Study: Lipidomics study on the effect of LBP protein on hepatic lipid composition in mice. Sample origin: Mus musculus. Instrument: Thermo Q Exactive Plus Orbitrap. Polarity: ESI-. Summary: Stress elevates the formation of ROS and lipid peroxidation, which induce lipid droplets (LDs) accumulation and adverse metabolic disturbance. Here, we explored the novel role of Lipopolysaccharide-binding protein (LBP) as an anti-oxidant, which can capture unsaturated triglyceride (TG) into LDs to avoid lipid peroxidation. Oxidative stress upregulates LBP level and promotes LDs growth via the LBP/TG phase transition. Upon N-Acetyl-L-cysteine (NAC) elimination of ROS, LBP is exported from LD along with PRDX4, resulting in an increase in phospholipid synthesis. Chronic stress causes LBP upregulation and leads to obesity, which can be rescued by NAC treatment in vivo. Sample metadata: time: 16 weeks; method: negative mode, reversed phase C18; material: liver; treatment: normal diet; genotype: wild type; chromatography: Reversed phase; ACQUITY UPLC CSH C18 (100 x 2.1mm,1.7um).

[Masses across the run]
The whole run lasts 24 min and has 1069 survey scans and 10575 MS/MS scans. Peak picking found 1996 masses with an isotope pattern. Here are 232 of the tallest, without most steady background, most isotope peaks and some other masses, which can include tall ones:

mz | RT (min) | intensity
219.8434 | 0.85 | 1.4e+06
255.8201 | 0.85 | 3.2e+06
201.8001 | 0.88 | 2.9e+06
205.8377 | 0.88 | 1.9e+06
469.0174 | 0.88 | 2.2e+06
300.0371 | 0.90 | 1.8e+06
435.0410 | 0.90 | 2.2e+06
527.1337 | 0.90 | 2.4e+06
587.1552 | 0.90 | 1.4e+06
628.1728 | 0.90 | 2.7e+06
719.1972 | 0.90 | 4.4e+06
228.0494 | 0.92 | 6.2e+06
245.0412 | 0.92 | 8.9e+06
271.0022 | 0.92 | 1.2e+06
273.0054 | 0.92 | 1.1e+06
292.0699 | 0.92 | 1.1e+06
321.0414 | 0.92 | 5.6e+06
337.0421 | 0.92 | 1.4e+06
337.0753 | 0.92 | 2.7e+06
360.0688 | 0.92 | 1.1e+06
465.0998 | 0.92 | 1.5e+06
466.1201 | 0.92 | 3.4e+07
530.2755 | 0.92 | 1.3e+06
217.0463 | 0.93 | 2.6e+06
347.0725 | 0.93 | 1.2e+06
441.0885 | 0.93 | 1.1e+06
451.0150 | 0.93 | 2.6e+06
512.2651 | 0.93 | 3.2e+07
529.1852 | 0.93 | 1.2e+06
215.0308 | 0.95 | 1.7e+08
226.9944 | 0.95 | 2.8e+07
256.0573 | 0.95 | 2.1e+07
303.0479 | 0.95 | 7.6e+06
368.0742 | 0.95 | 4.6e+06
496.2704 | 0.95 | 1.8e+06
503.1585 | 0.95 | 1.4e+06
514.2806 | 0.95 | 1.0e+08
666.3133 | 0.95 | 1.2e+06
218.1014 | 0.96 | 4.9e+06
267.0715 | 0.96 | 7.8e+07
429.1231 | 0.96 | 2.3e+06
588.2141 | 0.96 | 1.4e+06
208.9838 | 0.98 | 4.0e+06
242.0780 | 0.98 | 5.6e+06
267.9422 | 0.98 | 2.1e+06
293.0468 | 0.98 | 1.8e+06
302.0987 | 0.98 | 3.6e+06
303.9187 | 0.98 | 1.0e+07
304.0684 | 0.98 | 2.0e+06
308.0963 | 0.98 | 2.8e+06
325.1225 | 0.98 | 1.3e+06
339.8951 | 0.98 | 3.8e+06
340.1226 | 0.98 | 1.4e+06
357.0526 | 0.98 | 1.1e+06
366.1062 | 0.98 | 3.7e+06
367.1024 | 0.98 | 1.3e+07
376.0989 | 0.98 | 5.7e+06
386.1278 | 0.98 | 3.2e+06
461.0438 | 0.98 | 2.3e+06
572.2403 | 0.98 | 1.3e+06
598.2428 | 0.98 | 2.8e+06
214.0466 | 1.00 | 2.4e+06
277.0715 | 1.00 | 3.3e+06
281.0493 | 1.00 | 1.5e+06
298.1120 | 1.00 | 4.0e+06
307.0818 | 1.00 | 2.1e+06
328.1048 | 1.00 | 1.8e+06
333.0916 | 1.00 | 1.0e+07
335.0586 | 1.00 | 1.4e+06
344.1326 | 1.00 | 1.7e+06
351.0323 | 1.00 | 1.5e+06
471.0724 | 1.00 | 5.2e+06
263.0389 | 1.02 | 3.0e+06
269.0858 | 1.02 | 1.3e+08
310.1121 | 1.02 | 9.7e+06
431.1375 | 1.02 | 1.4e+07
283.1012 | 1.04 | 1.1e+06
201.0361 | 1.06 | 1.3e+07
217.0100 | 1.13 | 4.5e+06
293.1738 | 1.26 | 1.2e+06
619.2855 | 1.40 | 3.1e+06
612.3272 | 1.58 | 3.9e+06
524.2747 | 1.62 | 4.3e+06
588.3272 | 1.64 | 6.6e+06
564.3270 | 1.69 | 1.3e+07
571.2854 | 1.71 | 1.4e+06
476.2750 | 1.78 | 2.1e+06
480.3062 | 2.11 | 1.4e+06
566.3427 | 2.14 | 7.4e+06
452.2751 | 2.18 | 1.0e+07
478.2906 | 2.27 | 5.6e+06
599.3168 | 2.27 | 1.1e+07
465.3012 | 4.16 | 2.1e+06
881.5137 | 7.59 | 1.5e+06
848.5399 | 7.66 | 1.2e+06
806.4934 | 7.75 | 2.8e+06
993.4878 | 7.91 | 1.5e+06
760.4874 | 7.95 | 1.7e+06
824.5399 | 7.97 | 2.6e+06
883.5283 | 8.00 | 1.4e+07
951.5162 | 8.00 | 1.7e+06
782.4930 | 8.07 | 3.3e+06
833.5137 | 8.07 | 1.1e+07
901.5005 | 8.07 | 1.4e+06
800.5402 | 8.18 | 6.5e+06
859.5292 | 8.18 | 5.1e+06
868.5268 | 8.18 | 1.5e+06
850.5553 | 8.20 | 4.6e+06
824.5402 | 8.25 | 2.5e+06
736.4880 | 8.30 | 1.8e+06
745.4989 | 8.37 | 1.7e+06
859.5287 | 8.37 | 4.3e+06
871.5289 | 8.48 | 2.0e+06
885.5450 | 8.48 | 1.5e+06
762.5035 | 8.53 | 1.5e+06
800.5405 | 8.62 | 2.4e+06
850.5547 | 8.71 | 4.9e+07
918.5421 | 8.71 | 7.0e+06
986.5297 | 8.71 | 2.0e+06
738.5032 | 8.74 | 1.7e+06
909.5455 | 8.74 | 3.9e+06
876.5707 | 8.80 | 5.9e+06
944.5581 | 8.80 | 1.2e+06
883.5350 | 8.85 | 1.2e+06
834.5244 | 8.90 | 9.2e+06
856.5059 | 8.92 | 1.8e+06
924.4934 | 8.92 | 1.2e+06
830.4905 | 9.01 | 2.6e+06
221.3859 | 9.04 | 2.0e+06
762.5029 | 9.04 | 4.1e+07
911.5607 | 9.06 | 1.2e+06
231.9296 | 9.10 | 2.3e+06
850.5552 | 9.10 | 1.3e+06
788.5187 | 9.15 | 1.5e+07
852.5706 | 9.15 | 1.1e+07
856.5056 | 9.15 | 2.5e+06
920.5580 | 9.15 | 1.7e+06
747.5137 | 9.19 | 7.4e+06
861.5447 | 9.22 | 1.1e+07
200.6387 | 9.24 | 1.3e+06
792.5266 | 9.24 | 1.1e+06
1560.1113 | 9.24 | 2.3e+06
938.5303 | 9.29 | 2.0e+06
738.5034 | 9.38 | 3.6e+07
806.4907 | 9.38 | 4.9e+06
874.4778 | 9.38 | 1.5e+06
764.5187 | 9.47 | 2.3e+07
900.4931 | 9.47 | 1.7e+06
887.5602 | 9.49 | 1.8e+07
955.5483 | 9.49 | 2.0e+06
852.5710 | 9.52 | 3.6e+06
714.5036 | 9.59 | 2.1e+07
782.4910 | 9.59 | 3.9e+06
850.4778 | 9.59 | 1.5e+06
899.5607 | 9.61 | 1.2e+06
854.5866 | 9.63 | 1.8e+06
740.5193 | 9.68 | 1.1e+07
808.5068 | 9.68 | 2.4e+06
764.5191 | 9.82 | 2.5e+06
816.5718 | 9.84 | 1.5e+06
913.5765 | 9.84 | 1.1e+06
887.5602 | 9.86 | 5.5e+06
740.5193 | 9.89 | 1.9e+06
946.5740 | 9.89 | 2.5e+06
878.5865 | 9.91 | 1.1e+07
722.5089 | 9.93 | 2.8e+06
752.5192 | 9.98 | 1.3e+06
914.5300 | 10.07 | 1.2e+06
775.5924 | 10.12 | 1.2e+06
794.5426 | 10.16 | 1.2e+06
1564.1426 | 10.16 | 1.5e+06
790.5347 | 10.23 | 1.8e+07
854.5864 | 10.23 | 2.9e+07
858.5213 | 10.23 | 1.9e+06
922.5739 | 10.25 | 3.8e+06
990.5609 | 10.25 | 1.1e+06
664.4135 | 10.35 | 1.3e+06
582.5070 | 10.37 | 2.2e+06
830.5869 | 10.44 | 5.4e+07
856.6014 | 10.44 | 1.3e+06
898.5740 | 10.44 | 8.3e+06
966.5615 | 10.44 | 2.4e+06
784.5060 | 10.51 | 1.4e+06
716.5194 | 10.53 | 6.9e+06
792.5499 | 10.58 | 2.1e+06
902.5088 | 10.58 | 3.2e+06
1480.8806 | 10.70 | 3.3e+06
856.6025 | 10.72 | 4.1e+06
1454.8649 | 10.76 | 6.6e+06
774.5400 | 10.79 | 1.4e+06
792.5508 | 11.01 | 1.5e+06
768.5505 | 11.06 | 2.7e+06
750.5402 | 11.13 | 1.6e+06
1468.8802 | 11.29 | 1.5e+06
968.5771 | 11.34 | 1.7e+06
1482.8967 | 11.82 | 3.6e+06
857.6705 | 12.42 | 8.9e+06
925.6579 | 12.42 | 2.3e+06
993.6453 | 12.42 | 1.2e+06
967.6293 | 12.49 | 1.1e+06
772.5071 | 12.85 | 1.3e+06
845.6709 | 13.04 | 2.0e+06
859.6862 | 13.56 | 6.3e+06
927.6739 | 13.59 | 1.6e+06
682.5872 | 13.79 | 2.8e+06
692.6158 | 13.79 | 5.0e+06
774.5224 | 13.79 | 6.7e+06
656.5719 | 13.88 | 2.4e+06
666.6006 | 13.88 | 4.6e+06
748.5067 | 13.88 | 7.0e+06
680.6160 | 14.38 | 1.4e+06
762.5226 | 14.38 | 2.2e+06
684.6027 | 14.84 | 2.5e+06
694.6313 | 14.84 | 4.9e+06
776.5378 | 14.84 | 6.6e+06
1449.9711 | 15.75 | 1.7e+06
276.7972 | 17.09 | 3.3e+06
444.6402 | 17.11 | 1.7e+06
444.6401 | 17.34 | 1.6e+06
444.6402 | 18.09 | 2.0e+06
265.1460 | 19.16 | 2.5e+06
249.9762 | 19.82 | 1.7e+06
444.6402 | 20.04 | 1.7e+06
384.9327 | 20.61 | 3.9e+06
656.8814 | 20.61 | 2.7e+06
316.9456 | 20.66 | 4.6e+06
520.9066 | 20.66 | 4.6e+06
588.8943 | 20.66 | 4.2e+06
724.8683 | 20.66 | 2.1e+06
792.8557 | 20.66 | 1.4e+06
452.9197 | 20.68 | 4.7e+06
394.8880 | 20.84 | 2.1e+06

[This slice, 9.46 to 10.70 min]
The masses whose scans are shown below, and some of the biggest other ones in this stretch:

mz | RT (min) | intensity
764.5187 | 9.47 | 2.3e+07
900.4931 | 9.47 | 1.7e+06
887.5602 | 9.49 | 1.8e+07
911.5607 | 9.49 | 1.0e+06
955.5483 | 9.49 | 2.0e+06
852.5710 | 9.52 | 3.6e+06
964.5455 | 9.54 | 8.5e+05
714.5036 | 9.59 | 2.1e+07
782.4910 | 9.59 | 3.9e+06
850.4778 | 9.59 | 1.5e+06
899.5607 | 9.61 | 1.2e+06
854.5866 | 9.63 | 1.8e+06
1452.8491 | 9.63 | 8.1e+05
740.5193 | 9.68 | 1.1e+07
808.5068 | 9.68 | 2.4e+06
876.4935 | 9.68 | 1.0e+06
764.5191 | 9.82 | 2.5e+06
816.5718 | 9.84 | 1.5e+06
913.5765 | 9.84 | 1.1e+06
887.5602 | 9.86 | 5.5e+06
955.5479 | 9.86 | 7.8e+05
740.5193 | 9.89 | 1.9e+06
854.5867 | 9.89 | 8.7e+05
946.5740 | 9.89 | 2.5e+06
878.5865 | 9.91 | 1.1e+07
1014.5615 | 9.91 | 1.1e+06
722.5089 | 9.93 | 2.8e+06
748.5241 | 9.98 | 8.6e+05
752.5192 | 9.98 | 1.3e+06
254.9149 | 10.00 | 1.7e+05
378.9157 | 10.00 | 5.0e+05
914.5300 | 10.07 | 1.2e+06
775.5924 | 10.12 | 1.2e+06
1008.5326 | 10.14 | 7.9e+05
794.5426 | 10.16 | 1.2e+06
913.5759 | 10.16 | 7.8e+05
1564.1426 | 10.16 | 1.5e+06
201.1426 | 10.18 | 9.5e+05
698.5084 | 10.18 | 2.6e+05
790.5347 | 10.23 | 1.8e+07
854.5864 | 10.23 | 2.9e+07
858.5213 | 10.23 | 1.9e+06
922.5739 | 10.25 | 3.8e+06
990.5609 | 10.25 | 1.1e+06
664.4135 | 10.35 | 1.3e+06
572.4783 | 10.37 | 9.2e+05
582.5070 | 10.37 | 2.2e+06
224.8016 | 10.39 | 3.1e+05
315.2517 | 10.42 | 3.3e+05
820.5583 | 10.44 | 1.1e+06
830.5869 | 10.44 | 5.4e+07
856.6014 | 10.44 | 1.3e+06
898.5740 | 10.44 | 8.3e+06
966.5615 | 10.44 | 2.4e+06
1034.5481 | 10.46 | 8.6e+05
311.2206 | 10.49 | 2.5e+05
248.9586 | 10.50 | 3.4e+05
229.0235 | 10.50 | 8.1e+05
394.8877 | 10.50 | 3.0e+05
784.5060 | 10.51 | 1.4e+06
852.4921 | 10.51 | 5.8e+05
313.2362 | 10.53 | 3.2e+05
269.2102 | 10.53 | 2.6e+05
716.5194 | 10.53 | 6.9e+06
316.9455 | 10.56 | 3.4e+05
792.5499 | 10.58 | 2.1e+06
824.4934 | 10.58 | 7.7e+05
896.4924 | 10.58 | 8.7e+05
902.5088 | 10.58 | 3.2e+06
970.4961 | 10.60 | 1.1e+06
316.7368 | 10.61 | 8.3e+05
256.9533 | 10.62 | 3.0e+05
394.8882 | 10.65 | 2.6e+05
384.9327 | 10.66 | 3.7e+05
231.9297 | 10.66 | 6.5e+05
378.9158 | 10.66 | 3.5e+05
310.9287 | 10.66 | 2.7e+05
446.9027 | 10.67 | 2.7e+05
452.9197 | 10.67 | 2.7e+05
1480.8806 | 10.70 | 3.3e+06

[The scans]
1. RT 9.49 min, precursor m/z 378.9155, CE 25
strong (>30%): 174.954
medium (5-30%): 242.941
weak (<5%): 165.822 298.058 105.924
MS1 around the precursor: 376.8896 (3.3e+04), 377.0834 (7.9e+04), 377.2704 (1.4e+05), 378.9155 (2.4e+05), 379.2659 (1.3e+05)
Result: Likely inorganic or metal-containing ion.

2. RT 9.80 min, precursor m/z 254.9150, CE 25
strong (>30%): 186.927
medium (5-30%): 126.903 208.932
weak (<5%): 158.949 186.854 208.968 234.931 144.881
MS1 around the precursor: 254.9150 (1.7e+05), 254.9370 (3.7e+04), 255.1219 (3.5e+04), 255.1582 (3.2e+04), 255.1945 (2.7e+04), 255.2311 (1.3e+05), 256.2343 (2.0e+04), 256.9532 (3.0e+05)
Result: Likely inorganic or metal-containing ion. The spectrum may be mixed.

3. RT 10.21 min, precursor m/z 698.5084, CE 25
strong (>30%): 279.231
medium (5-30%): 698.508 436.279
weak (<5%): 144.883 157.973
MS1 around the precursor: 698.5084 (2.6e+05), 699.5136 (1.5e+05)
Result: Ion C39H73NO7P-, likely [M-H]- of C39H74NO7P; structure open. Likely class: Glycerophospholipids.
Fragment ions:
  698.508 = C39H73NO7P- (precursor)
  436.279 = C21H43NO6P-
  279.231 = C18H31O2-

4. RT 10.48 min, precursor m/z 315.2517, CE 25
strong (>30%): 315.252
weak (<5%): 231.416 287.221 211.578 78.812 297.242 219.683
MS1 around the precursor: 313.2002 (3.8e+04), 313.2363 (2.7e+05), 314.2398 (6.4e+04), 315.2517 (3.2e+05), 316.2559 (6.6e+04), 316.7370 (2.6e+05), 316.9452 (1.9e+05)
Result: Composition C18H35O4-; not identified further. A better scan would help confirm this.

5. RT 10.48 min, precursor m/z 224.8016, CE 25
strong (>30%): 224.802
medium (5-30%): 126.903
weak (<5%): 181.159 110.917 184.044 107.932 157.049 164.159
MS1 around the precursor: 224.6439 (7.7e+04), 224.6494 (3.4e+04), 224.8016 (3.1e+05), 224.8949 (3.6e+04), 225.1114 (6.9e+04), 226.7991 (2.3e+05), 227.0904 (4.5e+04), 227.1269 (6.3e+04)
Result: Likely inorganic or metal-containing ion.

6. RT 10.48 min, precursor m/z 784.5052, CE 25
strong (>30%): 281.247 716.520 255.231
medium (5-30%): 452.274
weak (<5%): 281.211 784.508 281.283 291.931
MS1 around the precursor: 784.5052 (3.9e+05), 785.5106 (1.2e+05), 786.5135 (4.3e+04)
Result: A weak lead: PE 34:1, C39H76NO8P, [M-H+HCOONa]-. Another ion of the same compound would help confirm this.
Fragment ions:
  784.508 = C40H76NNaO10P- (precursor)
  716.520 = C39H75NO8P- (CHNaO2 lost)
  452.274 = C21H43NO7P-
  281.247 = C18H33O2-
  255.231 = C16H31O2-

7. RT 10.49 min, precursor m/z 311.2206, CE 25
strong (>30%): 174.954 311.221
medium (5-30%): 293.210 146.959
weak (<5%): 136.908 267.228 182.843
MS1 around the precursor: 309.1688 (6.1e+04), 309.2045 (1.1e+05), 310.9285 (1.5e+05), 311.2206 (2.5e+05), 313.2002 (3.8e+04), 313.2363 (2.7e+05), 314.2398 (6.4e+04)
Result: Best ion formula, uncertain: C18H31O4-. Some main peaks are unassigned, so the spectrum may be mixed.

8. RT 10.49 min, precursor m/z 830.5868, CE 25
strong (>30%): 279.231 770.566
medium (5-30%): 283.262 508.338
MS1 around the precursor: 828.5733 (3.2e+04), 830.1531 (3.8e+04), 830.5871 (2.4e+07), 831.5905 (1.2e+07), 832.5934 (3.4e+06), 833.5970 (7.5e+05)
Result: Fragments are those of a phosphatidylcholine. Mass fits PC 18:0_18:2, C44H84NO8P, as [M+HCOO]-.
Fragment ions:
  770.566 = C43H81NO8P- (C2H4O2 lost)
  508.338 = C25H51NO7P-
  283.262 = C18H35O2-
  279.231 = C18H31O2-

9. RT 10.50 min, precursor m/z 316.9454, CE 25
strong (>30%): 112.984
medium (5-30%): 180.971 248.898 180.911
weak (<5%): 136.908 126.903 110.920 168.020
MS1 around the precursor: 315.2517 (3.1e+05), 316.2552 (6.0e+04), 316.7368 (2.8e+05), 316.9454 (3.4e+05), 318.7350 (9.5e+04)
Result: Likely inorganic or metal-containing ion.

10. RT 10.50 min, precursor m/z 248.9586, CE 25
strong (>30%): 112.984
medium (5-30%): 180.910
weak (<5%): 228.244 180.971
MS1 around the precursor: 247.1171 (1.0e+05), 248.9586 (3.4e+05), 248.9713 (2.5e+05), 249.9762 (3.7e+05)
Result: Likely inorganic or metal-containing ion. A better scan would help confirm this.

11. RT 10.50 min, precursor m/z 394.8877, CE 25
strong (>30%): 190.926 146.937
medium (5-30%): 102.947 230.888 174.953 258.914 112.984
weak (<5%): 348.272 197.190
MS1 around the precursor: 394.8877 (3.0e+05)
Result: Likely inorganic or metal-containing ion.

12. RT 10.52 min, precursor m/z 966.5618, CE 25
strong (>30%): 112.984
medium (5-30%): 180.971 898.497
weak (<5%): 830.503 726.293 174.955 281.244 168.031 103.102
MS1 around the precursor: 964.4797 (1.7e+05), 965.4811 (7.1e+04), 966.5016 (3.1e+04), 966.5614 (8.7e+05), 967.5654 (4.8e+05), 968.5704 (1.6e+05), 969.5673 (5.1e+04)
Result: Best ion formula, uncertain: C49H86NNaO14P-. Another ion of the same compound would help confirm this.
Fragment ions:
  898.497 = C44H78NNaO14P- (C5H8 lost)
  112.984 = C2H2NaO4-

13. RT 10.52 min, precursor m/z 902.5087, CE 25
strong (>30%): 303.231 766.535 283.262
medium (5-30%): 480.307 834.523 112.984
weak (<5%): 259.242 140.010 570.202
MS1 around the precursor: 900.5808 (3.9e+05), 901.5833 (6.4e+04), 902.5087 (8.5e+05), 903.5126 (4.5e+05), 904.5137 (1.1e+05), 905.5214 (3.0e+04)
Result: A weak lead: PS 40:6, C46H78NO10P, [M-H+HCOONa]-. Another ion of the same compound would help confirm this.
Fragment ions:
  766.535 = C43H77NO8P-
  303.231 = C20H31O2-
  283.262 = C18H35O2-
  259.242 = C19H31-
  112.984 = C2H2NaO4-

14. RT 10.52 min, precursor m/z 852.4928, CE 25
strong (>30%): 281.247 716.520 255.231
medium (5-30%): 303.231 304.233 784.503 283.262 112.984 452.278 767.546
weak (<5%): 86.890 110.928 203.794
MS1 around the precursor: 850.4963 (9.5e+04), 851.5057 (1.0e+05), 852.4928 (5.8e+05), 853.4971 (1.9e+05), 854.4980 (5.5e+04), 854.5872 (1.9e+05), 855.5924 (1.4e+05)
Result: Likely the lipid PE 36:4 (C41H74NO8P, [M+CF3COO]-). Another ion of the same compound would help confirm this.
Fragment ions:
  283.262 = C18H35O2-
  281.247 = C18H33O2-
  255.231 = C16H31O2-

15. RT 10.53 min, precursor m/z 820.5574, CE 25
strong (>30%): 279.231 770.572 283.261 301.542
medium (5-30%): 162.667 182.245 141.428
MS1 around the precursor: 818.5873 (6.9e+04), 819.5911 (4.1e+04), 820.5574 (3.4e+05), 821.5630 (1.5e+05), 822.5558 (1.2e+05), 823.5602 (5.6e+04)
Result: Appears at about the same time as scan 8, and together they fit one molecule, C44H84NO8P, as [M+HCOO]- there and [M+Cl]- here. A weak lead: PC 36:2, C44H84NO8P, [M+Cl]-.

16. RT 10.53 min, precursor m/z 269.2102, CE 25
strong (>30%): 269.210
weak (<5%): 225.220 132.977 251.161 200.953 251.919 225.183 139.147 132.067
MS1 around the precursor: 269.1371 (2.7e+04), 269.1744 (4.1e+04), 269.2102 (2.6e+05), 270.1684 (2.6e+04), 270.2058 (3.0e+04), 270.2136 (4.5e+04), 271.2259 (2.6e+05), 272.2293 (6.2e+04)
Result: Best ion formula, uncertain: C16H29O3-. A better scan would help confirm this.

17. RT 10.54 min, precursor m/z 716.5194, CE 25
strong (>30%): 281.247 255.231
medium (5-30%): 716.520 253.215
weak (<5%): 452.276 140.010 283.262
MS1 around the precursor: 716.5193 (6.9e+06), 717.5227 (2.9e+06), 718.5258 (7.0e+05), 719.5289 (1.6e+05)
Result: Comes out with scan 6, and together they fit one molecule, C39H76NO8P, as [M-H+HCOONa]- there and [M-H]- here. [M-H]- of PE 16:0_18:1, C39H76NO8P (rule-based lipid annotation).
Fragment ions:
  716.520 = C39H75NO8P- (precursor)
  452.276 = C21H43NO7P-
  281.247 = C18H33O2-
  255.231 = C16H31O2-
  253.215 = C16H29O2-

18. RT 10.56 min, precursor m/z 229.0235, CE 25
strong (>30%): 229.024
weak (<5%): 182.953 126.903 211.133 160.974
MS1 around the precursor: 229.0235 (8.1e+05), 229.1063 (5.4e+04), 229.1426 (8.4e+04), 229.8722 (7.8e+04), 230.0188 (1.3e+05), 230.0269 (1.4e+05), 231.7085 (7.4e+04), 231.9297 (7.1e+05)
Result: Likely inorganic or metal-containing ion.

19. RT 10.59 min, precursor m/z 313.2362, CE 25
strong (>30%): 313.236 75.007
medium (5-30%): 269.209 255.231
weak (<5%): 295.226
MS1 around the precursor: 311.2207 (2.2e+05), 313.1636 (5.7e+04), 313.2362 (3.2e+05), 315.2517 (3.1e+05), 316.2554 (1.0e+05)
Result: Best ion formula, uncertain: C18H33O4-.

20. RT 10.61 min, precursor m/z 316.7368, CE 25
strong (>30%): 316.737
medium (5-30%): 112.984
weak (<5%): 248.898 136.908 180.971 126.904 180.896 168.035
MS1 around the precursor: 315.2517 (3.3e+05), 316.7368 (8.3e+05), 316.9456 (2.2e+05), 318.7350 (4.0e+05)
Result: Likely inorganic or metal-containing ion.

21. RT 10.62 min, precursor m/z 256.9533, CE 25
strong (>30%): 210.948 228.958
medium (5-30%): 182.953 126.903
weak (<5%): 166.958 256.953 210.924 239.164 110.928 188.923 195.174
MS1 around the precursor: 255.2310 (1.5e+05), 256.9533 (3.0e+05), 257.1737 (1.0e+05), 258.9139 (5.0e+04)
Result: Likely inorganic or metal-containing ion.

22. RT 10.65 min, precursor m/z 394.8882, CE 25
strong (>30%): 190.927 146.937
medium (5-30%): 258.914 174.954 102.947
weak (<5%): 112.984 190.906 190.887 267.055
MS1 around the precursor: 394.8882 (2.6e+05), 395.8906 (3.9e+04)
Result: Likely inorganic or metal-containing ion.

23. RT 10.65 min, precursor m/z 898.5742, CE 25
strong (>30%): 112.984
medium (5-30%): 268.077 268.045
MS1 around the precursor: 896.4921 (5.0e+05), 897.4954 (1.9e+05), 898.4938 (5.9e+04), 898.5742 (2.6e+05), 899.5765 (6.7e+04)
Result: Comes out with scan 8, and the two masses fit one molecule, C44H84NO8P, as [M+HCOO]- there and [M+HCOO+HCOONa]- here. Going by this scan only: Best ion formula, uncertain: C48H85NO12P-. A better scan would help confirm this. Some main peaks are unassigned, so the spectrum may be mixed.

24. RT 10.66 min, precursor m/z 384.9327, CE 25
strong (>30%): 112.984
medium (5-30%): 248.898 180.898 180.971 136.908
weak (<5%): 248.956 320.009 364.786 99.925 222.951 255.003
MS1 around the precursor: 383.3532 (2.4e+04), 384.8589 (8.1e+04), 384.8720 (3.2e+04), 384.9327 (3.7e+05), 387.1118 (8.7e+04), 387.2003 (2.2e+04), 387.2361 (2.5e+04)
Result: Likely inorganic or metal-containing ion.

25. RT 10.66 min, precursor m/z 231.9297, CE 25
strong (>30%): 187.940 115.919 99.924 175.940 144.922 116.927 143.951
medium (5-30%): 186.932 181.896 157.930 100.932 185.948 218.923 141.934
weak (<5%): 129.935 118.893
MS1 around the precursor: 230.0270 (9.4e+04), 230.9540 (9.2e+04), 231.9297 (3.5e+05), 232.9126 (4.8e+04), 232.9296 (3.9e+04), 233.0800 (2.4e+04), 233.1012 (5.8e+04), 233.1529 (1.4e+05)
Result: Likely inorganic or metal-containing ion.

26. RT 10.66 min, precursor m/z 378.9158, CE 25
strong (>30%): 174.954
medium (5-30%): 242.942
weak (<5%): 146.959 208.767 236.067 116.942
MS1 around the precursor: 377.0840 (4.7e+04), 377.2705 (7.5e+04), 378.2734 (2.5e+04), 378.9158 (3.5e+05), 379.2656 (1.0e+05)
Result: Likely inorganic or metal-containing ion.

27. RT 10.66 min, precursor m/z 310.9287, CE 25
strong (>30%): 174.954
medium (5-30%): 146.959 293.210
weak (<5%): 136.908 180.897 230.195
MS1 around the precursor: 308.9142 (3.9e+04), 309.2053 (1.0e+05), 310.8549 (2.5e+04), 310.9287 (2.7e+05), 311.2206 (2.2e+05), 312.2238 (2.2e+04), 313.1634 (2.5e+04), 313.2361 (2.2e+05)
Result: Likely inorganic or metal-containing ion.

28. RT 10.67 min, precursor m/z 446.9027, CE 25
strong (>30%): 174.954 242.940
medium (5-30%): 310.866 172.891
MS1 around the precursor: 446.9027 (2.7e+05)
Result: Likely inorganic or metal-containing ion.

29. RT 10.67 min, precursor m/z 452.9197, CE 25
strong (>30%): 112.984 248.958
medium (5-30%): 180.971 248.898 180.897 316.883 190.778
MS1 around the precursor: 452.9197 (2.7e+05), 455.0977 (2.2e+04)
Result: Likely inorganic or metal-containing ion.

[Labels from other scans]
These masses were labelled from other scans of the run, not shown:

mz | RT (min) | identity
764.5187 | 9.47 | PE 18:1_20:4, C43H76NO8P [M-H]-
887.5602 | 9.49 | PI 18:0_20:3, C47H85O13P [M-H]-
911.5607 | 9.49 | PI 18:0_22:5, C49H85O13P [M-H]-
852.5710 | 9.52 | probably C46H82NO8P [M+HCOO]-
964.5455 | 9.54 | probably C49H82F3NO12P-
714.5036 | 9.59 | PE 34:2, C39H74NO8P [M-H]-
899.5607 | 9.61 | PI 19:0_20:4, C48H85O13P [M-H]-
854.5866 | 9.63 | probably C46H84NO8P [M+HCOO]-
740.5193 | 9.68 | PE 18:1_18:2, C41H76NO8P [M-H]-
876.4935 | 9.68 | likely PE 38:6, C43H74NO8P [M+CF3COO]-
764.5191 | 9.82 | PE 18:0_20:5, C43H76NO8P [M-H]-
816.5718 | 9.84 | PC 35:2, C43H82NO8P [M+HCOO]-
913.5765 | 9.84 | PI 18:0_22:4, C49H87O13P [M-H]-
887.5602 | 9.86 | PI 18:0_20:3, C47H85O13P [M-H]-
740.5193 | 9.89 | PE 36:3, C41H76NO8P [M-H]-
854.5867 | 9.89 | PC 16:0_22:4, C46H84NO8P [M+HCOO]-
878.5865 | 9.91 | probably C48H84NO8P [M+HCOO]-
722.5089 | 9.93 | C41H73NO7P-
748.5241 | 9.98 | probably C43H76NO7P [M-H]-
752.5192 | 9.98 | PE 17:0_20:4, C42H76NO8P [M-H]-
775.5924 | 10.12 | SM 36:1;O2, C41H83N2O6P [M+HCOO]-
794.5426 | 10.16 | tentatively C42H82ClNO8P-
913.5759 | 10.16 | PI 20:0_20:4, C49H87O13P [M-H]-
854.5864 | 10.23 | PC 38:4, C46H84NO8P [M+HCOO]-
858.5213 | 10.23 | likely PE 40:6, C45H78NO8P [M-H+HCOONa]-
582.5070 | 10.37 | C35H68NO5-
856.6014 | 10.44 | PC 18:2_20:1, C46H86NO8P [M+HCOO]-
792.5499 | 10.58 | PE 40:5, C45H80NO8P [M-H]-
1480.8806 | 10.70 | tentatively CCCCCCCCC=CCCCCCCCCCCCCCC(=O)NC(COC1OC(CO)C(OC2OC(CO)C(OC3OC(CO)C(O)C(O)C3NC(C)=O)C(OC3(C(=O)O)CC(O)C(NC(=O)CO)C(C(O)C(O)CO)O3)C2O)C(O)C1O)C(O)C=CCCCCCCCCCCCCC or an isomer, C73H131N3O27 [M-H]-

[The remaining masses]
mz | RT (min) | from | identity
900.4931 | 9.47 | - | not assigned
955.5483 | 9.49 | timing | probably [M-H+HCOONa]- of the molecule that gives 887.5602 (PI 18:0_20:3)
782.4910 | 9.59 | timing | probably [M-H+HCOONa]- of the molecule that gives 714.5036 (PE 34:2)
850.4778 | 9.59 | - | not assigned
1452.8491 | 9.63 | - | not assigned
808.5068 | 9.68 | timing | probably [M-H+HCOONa]- of the molecule that gives 740.5193 (PE 18:1_18:2)
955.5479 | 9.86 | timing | probably [M-H+HCOONa]- of the molecule that gives 887.5602 (PI 18:0_20:3)
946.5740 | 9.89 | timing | probably [M+HCOO+HCOONa]- of the molecule that gives 878.5865 (C48H84NO8P)
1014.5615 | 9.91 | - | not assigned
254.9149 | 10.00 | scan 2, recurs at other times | probably an inorganic or metal-containing ion (perhaps background, or a peak's tail)
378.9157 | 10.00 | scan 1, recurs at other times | probably an inorganic or metal-containing ion (perhaps background, or a peak's tail)
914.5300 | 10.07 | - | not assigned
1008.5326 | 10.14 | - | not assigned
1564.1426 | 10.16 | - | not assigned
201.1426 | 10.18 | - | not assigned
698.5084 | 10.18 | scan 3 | probably C39H74NO7P [M-H]-
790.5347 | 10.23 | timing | probably [M-H]- of the molecule that gives 858.5213 (likely PE 40:6)
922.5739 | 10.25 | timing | probably [M+HCOO+HCOONa]- of the molecule that gives 854.5864 (PC 38:4)
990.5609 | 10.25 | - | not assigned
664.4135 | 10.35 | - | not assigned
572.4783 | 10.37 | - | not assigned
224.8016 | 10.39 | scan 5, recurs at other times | probably an inorganic or metal-containing ion (perhaps background, or a peak's tail)
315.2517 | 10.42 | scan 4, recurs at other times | probably C18H35O4- (perhaps background, or a peak's tail)
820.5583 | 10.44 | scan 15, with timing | probably [M+Cl]- of the molecule that gives 830.5869 (PC 18:0_18:2)
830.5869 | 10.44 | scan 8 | PC 18:0_18:2, C44H84NO8P [M+HCOO]-
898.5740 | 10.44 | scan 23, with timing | tentatively C48H85NO12P- (the spectrum may be mixed), though it may just be [M+HCOO+HCOONa]- of the molecule that gives 830.5869 (PC 18:0_18:2)
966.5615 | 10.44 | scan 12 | tentatively C49H86NNaO14P-
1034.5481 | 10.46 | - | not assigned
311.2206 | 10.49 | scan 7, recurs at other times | tentatively C18H31O4- (the spectrum may be mixed) (perhaps background, or a peak's tail)
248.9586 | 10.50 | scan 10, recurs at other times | probably an inorganic or metal-containing ion (perhaps background, or a peak's tail)
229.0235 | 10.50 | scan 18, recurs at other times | probably an inorganic or metal-containing ion (perhaps background, or a peak's tail)
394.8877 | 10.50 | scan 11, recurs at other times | probably an inorganic or metal-containing ion (perhaps background, or a peak's tail)
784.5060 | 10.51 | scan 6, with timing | probably [M-H+HCOONa]- of the molecule that gives 716.5194 (PE 16:0_18:1)
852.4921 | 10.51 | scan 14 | likely PE 36:4, C41H74NO8P [M+CF3COO]-
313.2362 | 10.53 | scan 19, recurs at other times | tentatively C18H33O4- (perhaps background, or a peak's tail)
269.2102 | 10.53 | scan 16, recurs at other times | tentatively C16H29O3- (perhaps background, or a peak's tail)
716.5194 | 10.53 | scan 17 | PE 16:0_18:1, C39H76NO8P [M-H]-
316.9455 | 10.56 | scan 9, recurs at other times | probably an inorganic or metal-containing ion (perhaps background, or a peak's tail)
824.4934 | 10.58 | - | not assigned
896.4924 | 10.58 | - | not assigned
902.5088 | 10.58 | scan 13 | tentatively PS 40:6, C46H78NO10P [M-H+HCOONa]-
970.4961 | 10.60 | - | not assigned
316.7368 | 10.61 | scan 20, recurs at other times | probably an inorganic or metal-containing ion (perhaps background, or a peak's tail)
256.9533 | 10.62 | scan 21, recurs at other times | probably an inorganic or metal-containing ion (perhaps background, or a peak's tail)
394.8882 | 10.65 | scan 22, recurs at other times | probably an inorganic or metal-containing ion (perhaps background, or a peak's tail)
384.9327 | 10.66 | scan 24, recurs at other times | probably an inorganic or metal-containing ion (perhaps background, or a peak's tail)
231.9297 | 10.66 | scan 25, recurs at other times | probably an inorganic or metal-containing ion (perhaps background, or a peak's tail)
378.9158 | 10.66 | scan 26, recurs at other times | probably an inorganic or metal-containing ion (perhaps background, or a peak's tail)
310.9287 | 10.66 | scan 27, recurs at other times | probably an inorganic or metal-containing ion (perhaps background, or a peak's tail)
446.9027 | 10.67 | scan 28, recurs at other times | probably an inorganic or metal-containing ion (perhaps background, or a peak's tail)
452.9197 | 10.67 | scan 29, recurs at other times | probably an inorganic or metal-containing ion (perhaps background, or a peak's tail)

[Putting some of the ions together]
- At 9.49 min, 2 masses probably come from one molecule, PI 18:0_20:3 (C47H85O13P): 887.5602 [M-H]- and 955.5483 [M-H+HCOONa]-.
- At 9.59 min, 2 masses probably come from one molecule, PE 34:2 (C39H74NO8P): 714.5036 [M-H]- and 782.4910 [M-H+HCOONa]-.
- At 9.68 min, 2 masses probably come from one molecule, PE 18:1_18:2 (C41H76NO8P): 740.5193 [M-H]- and 808.5068 [M-H+HCOONa]-.
- At 9.86 min, 2 masses probably come from one molecule, PI 18:0_20:3 (C47H85O13P): 887.5602 [M-H]- and 955.5479 [M-H+HCOONa]-.
- At 9.91 min, 2 masses probably come from one molecule, C48H84NO8P: 878.5865 [M+HCOO]- and 946.5740 [M+HCOO+HCOONa]-.
- At 10.23 min, 2 masses probably come from one molecule, PC 38:4 (C46H84NO8P): 854.5864 [M+HCOO]- and 922.5739 [M+HCOO+HCOONa]-.
- At 10.23 min, 2 masses probably come from one molecule, likely PE 40:6 (C45H78NO8P): 858.5213 [M-H+HCOONa]- and 790.5347 [M-H]-.
- At 10.44 min, 2 masses probably come from one molecule, PC 18:0_18:2 (C44H84NO8P): 830.5869 [M+HCOO]- and 820.5583 [M+Cl]-.
- At 10.53 min, 2 masses probably come from one molecule, PE 16:0_18:1 (C39H76NO8P): 716.5194 [M-H]- and 784.5060 [M-H+HCOONa]-.